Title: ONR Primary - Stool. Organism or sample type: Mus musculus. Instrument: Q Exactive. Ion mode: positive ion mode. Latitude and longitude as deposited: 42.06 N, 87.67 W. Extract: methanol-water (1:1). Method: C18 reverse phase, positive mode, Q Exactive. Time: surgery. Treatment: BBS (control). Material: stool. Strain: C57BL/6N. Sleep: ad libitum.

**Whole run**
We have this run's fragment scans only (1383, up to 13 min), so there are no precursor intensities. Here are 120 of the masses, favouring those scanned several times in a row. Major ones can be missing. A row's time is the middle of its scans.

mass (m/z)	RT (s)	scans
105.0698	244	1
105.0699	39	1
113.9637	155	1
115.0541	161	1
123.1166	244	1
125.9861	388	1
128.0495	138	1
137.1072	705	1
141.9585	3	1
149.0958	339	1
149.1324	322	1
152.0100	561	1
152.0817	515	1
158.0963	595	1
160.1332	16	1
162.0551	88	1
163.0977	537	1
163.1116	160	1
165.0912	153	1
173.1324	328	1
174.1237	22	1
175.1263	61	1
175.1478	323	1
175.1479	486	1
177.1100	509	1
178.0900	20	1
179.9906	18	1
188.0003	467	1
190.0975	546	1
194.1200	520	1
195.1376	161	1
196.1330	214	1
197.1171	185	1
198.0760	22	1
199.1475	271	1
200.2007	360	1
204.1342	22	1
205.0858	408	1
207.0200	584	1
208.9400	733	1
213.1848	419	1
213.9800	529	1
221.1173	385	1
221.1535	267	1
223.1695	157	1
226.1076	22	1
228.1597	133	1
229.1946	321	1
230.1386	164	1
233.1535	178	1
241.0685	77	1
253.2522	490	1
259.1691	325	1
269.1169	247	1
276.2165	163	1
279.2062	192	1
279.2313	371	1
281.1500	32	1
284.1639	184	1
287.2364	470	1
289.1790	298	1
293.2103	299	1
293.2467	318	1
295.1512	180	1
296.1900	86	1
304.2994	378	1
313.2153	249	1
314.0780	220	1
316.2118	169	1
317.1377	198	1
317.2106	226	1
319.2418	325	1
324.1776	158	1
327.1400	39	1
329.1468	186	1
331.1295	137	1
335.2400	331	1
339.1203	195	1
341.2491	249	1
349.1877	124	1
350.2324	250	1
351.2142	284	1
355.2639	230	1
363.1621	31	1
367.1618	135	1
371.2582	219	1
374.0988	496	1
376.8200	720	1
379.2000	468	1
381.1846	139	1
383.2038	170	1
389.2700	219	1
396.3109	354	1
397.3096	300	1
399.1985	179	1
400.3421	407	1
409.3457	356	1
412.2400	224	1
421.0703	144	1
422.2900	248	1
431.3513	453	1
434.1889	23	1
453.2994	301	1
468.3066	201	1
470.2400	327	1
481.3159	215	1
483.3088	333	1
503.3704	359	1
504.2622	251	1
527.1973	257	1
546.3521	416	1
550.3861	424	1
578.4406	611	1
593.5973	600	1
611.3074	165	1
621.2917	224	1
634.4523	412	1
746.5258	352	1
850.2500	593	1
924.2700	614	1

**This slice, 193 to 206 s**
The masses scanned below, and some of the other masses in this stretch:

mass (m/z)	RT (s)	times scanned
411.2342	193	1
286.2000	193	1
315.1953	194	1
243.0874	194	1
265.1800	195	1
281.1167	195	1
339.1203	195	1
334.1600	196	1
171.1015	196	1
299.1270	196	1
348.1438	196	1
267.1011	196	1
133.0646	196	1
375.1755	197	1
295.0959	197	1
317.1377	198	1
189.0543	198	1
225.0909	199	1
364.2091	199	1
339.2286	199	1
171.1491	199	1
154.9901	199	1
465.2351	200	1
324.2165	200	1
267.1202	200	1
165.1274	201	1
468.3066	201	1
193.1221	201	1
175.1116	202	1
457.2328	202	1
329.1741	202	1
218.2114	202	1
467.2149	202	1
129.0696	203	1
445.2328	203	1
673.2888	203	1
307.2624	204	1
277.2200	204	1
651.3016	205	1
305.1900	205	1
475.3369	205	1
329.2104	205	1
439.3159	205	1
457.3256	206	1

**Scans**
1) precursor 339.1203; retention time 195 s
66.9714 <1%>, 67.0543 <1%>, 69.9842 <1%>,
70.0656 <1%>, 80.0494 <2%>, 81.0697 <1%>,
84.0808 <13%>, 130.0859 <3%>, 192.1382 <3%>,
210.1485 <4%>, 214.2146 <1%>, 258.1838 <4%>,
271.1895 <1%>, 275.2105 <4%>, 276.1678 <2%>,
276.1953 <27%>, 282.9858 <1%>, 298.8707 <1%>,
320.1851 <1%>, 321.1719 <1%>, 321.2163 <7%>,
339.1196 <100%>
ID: Fragments with one fitting formula: 84.0808 C5H10N+, 80.0494 C5H6N+.

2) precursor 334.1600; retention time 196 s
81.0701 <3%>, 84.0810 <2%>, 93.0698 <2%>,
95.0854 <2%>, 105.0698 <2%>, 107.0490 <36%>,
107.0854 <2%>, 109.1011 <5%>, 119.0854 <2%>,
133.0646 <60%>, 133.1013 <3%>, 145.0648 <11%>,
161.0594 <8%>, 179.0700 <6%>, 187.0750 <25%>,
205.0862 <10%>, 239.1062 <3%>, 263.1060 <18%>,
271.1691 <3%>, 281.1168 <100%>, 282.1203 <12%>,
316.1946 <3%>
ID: Likely metal adduct ion. Estimated probability 0.56.

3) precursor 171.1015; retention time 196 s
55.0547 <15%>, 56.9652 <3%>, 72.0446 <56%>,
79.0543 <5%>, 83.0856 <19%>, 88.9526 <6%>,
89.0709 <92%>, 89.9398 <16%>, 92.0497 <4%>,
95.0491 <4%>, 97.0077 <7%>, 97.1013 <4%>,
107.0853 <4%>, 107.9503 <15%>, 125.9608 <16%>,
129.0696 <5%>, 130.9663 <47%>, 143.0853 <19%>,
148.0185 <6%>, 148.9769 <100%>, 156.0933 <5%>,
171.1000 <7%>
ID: The ion is C9H15O3+. Some main peaks are unassigned, so the spectrum may be mixed.

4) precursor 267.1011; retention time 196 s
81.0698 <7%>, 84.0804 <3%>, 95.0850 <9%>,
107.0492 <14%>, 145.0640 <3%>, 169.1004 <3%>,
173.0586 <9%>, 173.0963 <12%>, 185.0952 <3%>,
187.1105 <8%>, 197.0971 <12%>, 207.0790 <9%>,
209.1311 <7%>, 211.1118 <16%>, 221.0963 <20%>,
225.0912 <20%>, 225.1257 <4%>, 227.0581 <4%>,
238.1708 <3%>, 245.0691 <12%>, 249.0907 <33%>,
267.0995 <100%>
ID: Neutral losses: H2O to 249.0907, C2H2O to 225.0912, CH2O2 to 221.0963, C2H4O2 to 207.0790. Fragments with one fitting formula: 169.1004 C13H13+, 107.0492 C7H7O+, 95.0850 C7H11+, 84.0804 C5H10N+, 81.0698 C6H9+.

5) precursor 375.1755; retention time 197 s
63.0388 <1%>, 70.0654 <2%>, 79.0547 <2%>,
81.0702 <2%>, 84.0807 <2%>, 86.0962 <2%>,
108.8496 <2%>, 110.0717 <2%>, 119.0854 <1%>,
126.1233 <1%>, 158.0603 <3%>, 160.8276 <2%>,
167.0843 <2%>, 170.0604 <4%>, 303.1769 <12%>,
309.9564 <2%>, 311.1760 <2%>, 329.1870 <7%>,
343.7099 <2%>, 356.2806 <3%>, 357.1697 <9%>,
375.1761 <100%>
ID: Fragments with one fitting formula: 119.0854 C9H11+, 86.0962 C5H12N+, 84.0807 C5H10N+, 81.0702 C6H9+, 79.0547 C6H7+, 70.0654 C4H8N+.

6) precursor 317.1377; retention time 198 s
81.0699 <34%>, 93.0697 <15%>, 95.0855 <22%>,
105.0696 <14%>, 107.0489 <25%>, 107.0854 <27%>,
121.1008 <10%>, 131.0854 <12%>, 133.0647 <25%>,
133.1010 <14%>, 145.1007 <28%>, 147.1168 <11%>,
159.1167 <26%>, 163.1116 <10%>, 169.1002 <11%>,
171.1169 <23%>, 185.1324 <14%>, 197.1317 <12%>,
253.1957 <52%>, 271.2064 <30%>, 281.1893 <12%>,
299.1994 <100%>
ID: The ion is C18H21O5+. This ion alone may not settle the call. Estimated probability 0.97.
Peak formulas, by exact mass: 81.0699 = C6H9+ | 93.0697 = C7H9+ | 95.0855 = C7H11+ | 105.0696 = C8H9+ | 107.0489 = C7H7O+ | 107.0854 = C8H11+ | 121.1008 = C9H13+ | 131.0854 = C10H11+ | 133.0647 = C9H9O+ | 133.1010 = C10H13+ | 145.1007 = C11H13+ | 147.1168 = C11H15+ | 159.1167 = C12H15+ | 163.1116 = C11H15O+ | 169.1002 = C13H13+ | 171.1169 = C13H15+ | 185.1324 = C14H17+ | 197.1317 = C15H17+

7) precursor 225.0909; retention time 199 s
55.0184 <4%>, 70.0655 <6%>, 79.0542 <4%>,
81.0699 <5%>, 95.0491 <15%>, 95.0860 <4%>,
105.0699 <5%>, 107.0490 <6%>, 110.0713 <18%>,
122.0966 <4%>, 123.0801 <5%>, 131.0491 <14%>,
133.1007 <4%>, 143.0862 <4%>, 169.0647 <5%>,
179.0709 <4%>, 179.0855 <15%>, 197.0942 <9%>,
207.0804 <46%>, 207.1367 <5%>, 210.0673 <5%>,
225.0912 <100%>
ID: Neutral losses: H2O to 207.0804, CH2O2 to 179.0855. Fragments with one fitting formula: 143.0862 C11H11+, 122.0966 C8H12N+, 110.0713 C5H8N3+, 107.0490 C7H7O+, 105.0699 C8H9+, 95.0860 C7H11+, 79.0542 C6H7+, 70.0655 C4H8N+, 55.0184 C3H3O+.

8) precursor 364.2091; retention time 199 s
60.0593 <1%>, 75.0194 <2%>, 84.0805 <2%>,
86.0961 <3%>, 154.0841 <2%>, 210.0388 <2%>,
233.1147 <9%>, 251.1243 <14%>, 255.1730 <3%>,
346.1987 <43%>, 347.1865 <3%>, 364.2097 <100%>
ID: Likely formula C18H31NO5 ([M+Na]+, ion C18H31NNaO5+). Estimated probability 0.80.
Peak formulas, by exact mass: 84.0805 = C5H10N+ | 86.0961 = C5H12N+ | 154.0841 = C6H13NNaO2+ | 233.1147 = C12H18NaO3+ | 251.1243 = C12H20NaO4+ | 255.1730 = C16H24NaO+ | 346.1987 = C18H29NNaO4+ (H2O lost) | 364.2097 = C18H31NNaO5+ precursor

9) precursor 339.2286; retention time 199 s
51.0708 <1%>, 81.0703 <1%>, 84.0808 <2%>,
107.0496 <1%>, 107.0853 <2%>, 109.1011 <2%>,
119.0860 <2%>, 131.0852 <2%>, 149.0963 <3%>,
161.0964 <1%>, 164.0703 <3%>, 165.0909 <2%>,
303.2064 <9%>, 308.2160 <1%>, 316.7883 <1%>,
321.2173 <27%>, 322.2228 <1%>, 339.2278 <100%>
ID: Candidate ion formulas, none certain: C18H31N2O4+, score 0.77. The first would be C18H30N2O4 as [M+H]+. Assuming C18H31N2O4+: fragments: 321.2173 C18H29N2O3+, 303.2064 C18H27N2O2+, 165.0909 C10H13O2+, 164.0703 C9H10NO2+, 161.0964 C11H13O+, 149.0963 C10H13O+, 131.0852 C10H11+, 119.0860 C9H11+, 109.1011 C8H13+, 107.0853 C8H11+, 107.0496 C7H7O+, 84.0808 C5H10N+, 81.0703 C6H9+. Neutral losses: H2O to 321.2173.

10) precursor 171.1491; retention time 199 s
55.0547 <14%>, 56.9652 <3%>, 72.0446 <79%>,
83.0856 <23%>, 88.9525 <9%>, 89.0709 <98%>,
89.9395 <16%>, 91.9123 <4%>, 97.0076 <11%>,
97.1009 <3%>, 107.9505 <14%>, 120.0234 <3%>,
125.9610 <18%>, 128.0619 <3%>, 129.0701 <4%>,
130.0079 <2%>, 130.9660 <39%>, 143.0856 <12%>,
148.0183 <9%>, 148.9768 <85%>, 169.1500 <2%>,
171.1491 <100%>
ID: [M+H]+ of C9H18N2O; best candidate, uncertain: 3-Cyclohexyl-1,1-dimethylurea, CN(C)C(=O)NC1CCCCC1. Estimated probability 0.59.
Peak formulas, by exact mass: 55.0547 = C4H7+ | 72.0446 = C3H6NO+ (C6H13N lost) | 83.0856 = C6H11+ (C3H8N2O lost) | 89.0709 = C3H9N2O+ (C6H10 lost) | 171.1491 = C9H19N2O+ precursor
Possible structures for C9H18N2O [M+H]+ (probability): 3-Cyclohexyl-1,1-dimethylurea, CN(C)C(=O)NC1CCCCC1 59% | not listed 41%

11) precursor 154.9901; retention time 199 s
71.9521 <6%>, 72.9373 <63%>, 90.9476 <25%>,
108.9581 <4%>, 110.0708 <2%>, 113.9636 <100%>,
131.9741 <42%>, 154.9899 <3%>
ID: Likely inorganic or metal-containing ion. Estimated probability 0.80.

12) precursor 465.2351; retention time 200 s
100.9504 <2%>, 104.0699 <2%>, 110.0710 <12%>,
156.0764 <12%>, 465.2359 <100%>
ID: Likely formula C25H34N2O5 ([M+Na]+, ion C25H34N2NaO5+). This ion alone may not settle the call. Estimated probability 0.76.
Peak formulas, by exact mass: 104.0699 = C4H10NO2+ | 465.2359 = C25H34N2NaO5+ precursor

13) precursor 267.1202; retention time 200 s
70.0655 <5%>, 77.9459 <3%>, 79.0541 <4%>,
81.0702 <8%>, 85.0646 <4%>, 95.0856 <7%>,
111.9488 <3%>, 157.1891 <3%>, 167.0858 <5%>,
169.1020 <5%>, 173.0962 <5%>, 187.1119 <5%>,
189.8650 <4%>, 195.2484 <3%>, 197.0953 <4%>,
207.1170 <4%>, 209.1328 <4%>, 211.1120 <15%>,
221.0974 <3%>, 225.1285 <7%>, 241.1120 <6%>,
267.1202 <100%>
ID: Fragments with one fitting formula: 95.0856 C7H11+, 85.0646 C5H9O+, 81.0702 C6H9+, 79.0541 C6H7+, 70.0655 C4H8N+.

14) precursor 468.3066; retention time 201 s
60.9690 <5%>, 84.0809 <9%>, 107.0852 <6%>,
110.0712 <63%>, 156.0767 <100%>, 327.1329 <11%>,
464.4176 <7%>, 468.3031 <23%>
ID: Ion formula probably C24H42N3O6+. This scan alone may not settle the call. Estimated probability 0.81.
Peak formulas, by exact mass: 84.0809 = C5H10N+ | 107.0852 = C8H11+ | 110.0712 = C5H8N3+ | 156.0767 = C6H10N3O2+ | 468.3031 = C24H42N3O6+ precursor

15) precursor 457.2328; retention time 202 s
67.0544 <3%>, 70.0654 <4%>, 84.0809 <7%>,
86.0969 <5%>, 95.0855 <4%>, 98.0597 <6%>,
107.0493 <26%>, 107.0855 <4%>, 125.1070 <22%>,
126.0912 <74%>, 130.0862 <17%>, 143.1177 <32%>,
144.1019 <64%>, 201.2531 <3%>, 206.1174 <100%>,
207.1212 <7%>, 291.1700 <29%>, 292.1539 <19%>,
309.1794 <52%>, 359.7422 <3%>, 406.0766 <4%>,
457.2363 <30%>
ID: Ion formula probably C25H33N2O6+. Estimated probability 0.50.
Peak formulas, by exact mass: 84.0809 = C5H10N+ | 86.0969 = C5H12N+ | 95.0855 = C7H11+ | 98.0597 = C5H8NO+ | 107.0493 = C7H7O+ | 125.1070 = C7H13N2+ | 126.0912 = C7H12NO+ | 130.0862 = C6H12NO2+ | 143.1177 = C7H15N2O+ | 144.1019 = C7H14NO2+ | 206.1174 = C12H16NO2+ | 291.1700 = C16H23N2O3+ | 292.1539 = C16H22NO4+ | 309.1794 = C16H25N2O4+ | 457.2363 = C25H33N2O6+ precursor
Possible structures for C25H32N2O6 [M+H]+ (probability): O=C(O)CCCN(CCCNC(=O)CCc1ccc(O)cc1)C(=O)CCc1ccc(O)cc1 (in silico) 12% | not listed 88%

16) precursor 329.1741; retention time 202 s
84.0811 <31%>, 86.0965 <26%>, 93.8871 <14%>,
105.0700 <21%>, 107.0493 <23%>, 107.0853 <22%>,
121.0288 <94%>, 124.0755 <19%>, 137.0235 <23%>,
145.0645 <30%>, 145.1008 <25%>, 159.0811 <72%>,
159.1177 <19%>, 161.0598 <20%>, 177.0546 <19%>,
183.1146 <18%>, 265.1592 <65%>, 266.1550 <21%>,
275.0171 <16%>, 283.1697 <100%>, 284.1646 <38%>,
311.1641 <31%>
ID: Neutral losses: H2O to 311.1641, CH2O2 to 283.1697, CH2O2 + H2O to 265.1592. Fragments with one fitting formula: 145.1008 C11H13+, 124.0755 C7H10NO+, 107.0853 C8H11+, 107.0493 C7H7O+, 105.0700 C8H9+, 86.0965 C5H12N+, 84.0811 C5H10N+.

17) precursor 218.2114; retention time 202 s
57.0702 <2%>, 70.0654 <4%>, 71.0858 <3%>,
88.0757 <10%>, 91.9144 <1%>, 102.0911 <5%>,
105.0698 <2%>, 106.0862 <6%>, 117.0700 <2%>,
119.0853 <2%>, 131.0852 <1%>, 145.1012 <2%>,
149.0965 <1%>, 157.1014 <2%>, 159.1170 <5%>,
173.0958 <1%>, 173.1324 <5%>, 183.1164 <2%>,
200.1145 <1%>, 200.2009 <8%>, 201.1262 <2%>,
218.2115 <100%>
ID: Likely formula C12H27NO2 ([M+H]+, ion C12H28NO2+). Estimated probability 0.87.
Peak formulas, by exact mass: 57.0702 = C4H9+ | 70.0654 = C4H8N+ | 71.0858 = C5H11+ | 88.0757 = C4H10NO+ | 102.0911 = C5H12NO+ | 106.0862 = C4H12NO2+ | 200.2009 = C12H26NO+ (H2O lost) | 218.2115 = C12H28NO2+ precursor
Possible structures (probability): 2-[2-hydroxyethyl(octyl)amino]ethanol, CCCCCCCCN(CCO)CCO as [M+H]+ 35% | Dodecanoic acid, CCCCCCCCCCCC(=O)O as [M+NH4]+ 31% | not listed 34%

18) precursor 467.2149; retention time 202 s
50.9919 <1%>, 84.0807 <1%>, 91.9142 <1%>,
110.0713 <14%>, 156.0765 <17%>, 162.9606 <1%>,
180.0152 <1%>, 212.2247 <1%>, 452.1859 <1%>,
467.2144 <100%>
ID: [M+Na]+ of C24H32N2O6; best candidate, uncertain: JBIR-94, COc1cc(CCC(=O)NCCCCNC(=O)CCc2ccc(O)c(OC)c2)ccc1O. This ion alone may not settle the call. Estimated probability 0.56.
Peak formulas, by exact mass: 84.0807 = C5H10N+ | 467.2144 = C24H32N2NaO6+ precursor

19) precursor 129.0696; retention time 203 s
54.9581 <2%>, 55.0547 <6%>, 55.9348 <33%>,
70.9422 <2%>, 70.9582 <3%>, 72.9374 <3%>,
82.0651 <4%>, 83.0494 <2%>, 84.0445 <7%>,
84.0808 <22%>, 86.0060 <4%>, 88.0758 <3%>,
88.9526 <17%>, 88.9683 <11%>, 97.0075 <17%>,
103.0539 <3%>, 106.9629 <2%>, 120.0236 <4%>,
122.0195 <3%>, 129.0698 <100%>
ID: Fragments with one fitting formula: 103.0539 C8H7+, 55.0547 C4H7+.

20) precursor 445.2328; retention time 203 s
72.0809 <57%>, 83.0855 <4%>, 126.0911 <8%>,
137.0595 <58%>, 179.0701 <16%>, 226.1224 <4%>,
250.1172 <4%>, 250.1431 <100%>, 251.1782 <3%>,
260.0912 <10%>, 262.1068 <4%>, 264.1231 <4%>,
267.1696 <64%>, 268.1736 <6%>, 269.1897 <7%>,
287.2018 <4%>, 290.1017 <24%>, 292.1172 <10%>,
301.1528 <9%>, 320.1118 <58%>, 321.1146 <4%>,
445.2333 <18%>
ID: Comes out with scan 18, and the two masses fit one molecule, C24H32N2O6, as [M+Na]+ there and [M+H]+ here. That would make the ion C24H33N2O6+.
Peak formulas, by exact mass: 72.0809 = C4H10N+ | 126.0911 = C7H12NO+ | 137.0595 = C8H9O2+ | 179.0701 = C10H11O3+ | 250.1431 = C14H20NO3+ | 260.0912 = C14H14NO4+ | 264.1231 = C14H18NO4+ | 267.1696 = C14H23N2O3+ | 269.1897 = C19H25O+ | 290.1017 = C15H16NO5+ | 292.1172 = C15H18NO5+ | 320.1118 = C16H18NO6+ | 445.2333 = C24H33N2O6+ precursor
Possible structures for C24H32N2O6 [M+H]+ (probability): JBIR-94, COc1cc(CCC(=O)NCCCCNC(=O)CCc2ccc(O)c(OC)c2)ccc1O 48% | not listed 52%

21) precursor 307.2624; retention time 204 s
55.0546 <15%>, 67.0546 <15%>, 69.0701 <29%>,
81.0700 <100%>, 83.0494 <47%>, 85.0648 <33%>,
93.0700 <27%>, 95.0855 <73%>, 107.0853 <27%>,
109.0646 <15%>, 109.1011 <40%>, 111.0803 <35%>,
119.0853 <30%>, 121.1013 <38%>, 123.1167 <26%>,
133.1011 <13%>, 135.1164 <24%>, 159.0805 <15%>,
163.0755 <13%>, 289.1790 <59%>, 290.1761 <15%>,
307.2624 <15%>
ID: Fragments with one fitting formula: 135.1164 C10H15+, 133.1011 C10H13+, 123.1167 C9H15+, 121.1013 C9H13+, 119.0853 C9H11+, 111.0803 C7H11O+, 109.1011 C8H13+, 109.0646 C7H9O+, 107.0853 C8H11+, 95.0855 C7H11+, 93.0700 C7H9+, 85.0648 C5H9O+, 83.0494 C5H7O+, 81.0700 C6H9+, 69.0701 C5H9+, 67.0546 C5H7+, 55.0546 C4H7+.

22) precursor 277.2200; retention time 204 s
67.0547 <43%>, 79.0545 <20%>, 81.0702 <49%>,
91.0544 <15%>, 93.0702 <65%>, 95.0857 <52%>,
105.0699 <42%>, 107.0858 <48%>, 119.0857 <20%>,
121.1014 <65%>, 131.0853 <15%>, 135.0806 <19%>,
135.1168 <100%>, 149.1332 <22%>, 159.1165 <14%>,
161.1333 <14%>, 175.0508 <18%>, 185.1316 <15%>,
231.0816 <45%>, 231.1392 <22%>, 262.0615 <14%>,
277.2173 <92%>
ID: Fragments with one fitting formula: 67.0547 C5H7+.

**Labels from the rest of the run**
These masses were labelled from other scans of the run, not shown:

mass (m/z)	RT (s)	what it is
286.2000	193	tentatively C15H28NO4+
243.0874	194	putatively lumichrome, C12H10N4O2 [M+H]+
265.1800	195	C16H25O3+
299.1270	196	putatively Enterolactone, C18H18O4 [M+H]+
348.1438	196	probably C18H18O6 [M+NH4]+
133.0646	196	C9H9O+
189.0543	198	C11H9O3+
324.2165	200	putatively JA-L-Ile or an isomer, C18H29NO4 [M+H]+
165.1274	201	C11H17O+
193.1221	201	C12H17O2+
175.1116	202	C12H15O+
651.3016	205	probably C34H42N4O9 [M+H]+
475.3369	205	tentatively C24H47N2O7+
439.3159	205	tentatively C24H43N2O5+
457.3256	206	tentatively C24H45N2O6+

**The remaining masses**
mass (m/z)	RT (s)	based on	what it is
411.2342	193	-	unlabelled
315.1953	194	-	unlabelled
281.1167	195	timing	probably [M+H-H2O]+ of the molecule that gives 299.1270 (putatively Enterolactone)
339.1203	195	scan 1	unlabelled
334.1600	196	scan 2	probably a metal adduct ion
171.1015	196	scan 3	probably C9H15O3+ (the spectrum may be mixed)
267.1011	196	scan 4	unlabelled
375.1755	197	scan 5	unlabelled
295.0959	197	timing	probably [M+H-2H2O]+ of the molecule that gives 348.1438 (C18H18O6)
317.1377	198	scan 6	probably C18H21O5+
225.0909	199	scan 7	unlabelled
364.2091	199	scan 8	probably C18H31NO5 [M+Na]+
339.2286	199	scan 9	unlabelled
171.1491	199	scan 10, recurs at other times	tentatively 3-Cyclohexyl-1,1-dimethylurea, C9H18N2O [M+H]+ (perhaps background, or a peak's tail)
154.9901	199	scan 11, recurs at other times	probably an inorganic or metal-containing ion (perhaps background, or a peak's tail)
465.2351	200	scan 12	probably C25H34N2O5 [M+Na]+
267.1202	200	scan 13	unlabelled
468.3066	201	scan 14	tentatively C24H42N3O6+
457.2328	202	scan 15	tentatively C25H33N2O6+
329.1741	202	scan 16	unlabelled
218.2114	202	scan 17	probably C12H27NO2 [M+H]+
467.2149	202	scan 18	tentatively JBIR-94, C24H32N2O6 [M+Na]+
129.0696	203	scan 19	unlabelled
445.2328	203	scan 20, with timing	probably [M+H]+ of the molecule that gives 467.2149 (tentatively JBIR-94)
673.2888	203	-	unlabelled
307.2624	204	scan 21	unlabelled
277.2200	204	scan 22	unlabelled
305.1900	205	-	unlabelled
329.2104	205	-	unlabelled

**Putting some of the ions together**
- At 196 s, 2 masses probably come from one molecule, putatively Enterolactone (C18H18O4): 299.1270 [M+H]+ and 281.1167 [M+H-H2O]+.
- At 196 s, 2 masses probably come from one molecule, C18H18O6: 348.1438 [M+NH4]+ and 295.0959 [M+H-2H2O]+.
- At 202 s, 2 masses probably come from one molecule, tentatively JBIR-94 (C24H32N2O6): 467.2149 [M+Na]+ and 445.2328 [M+H]+.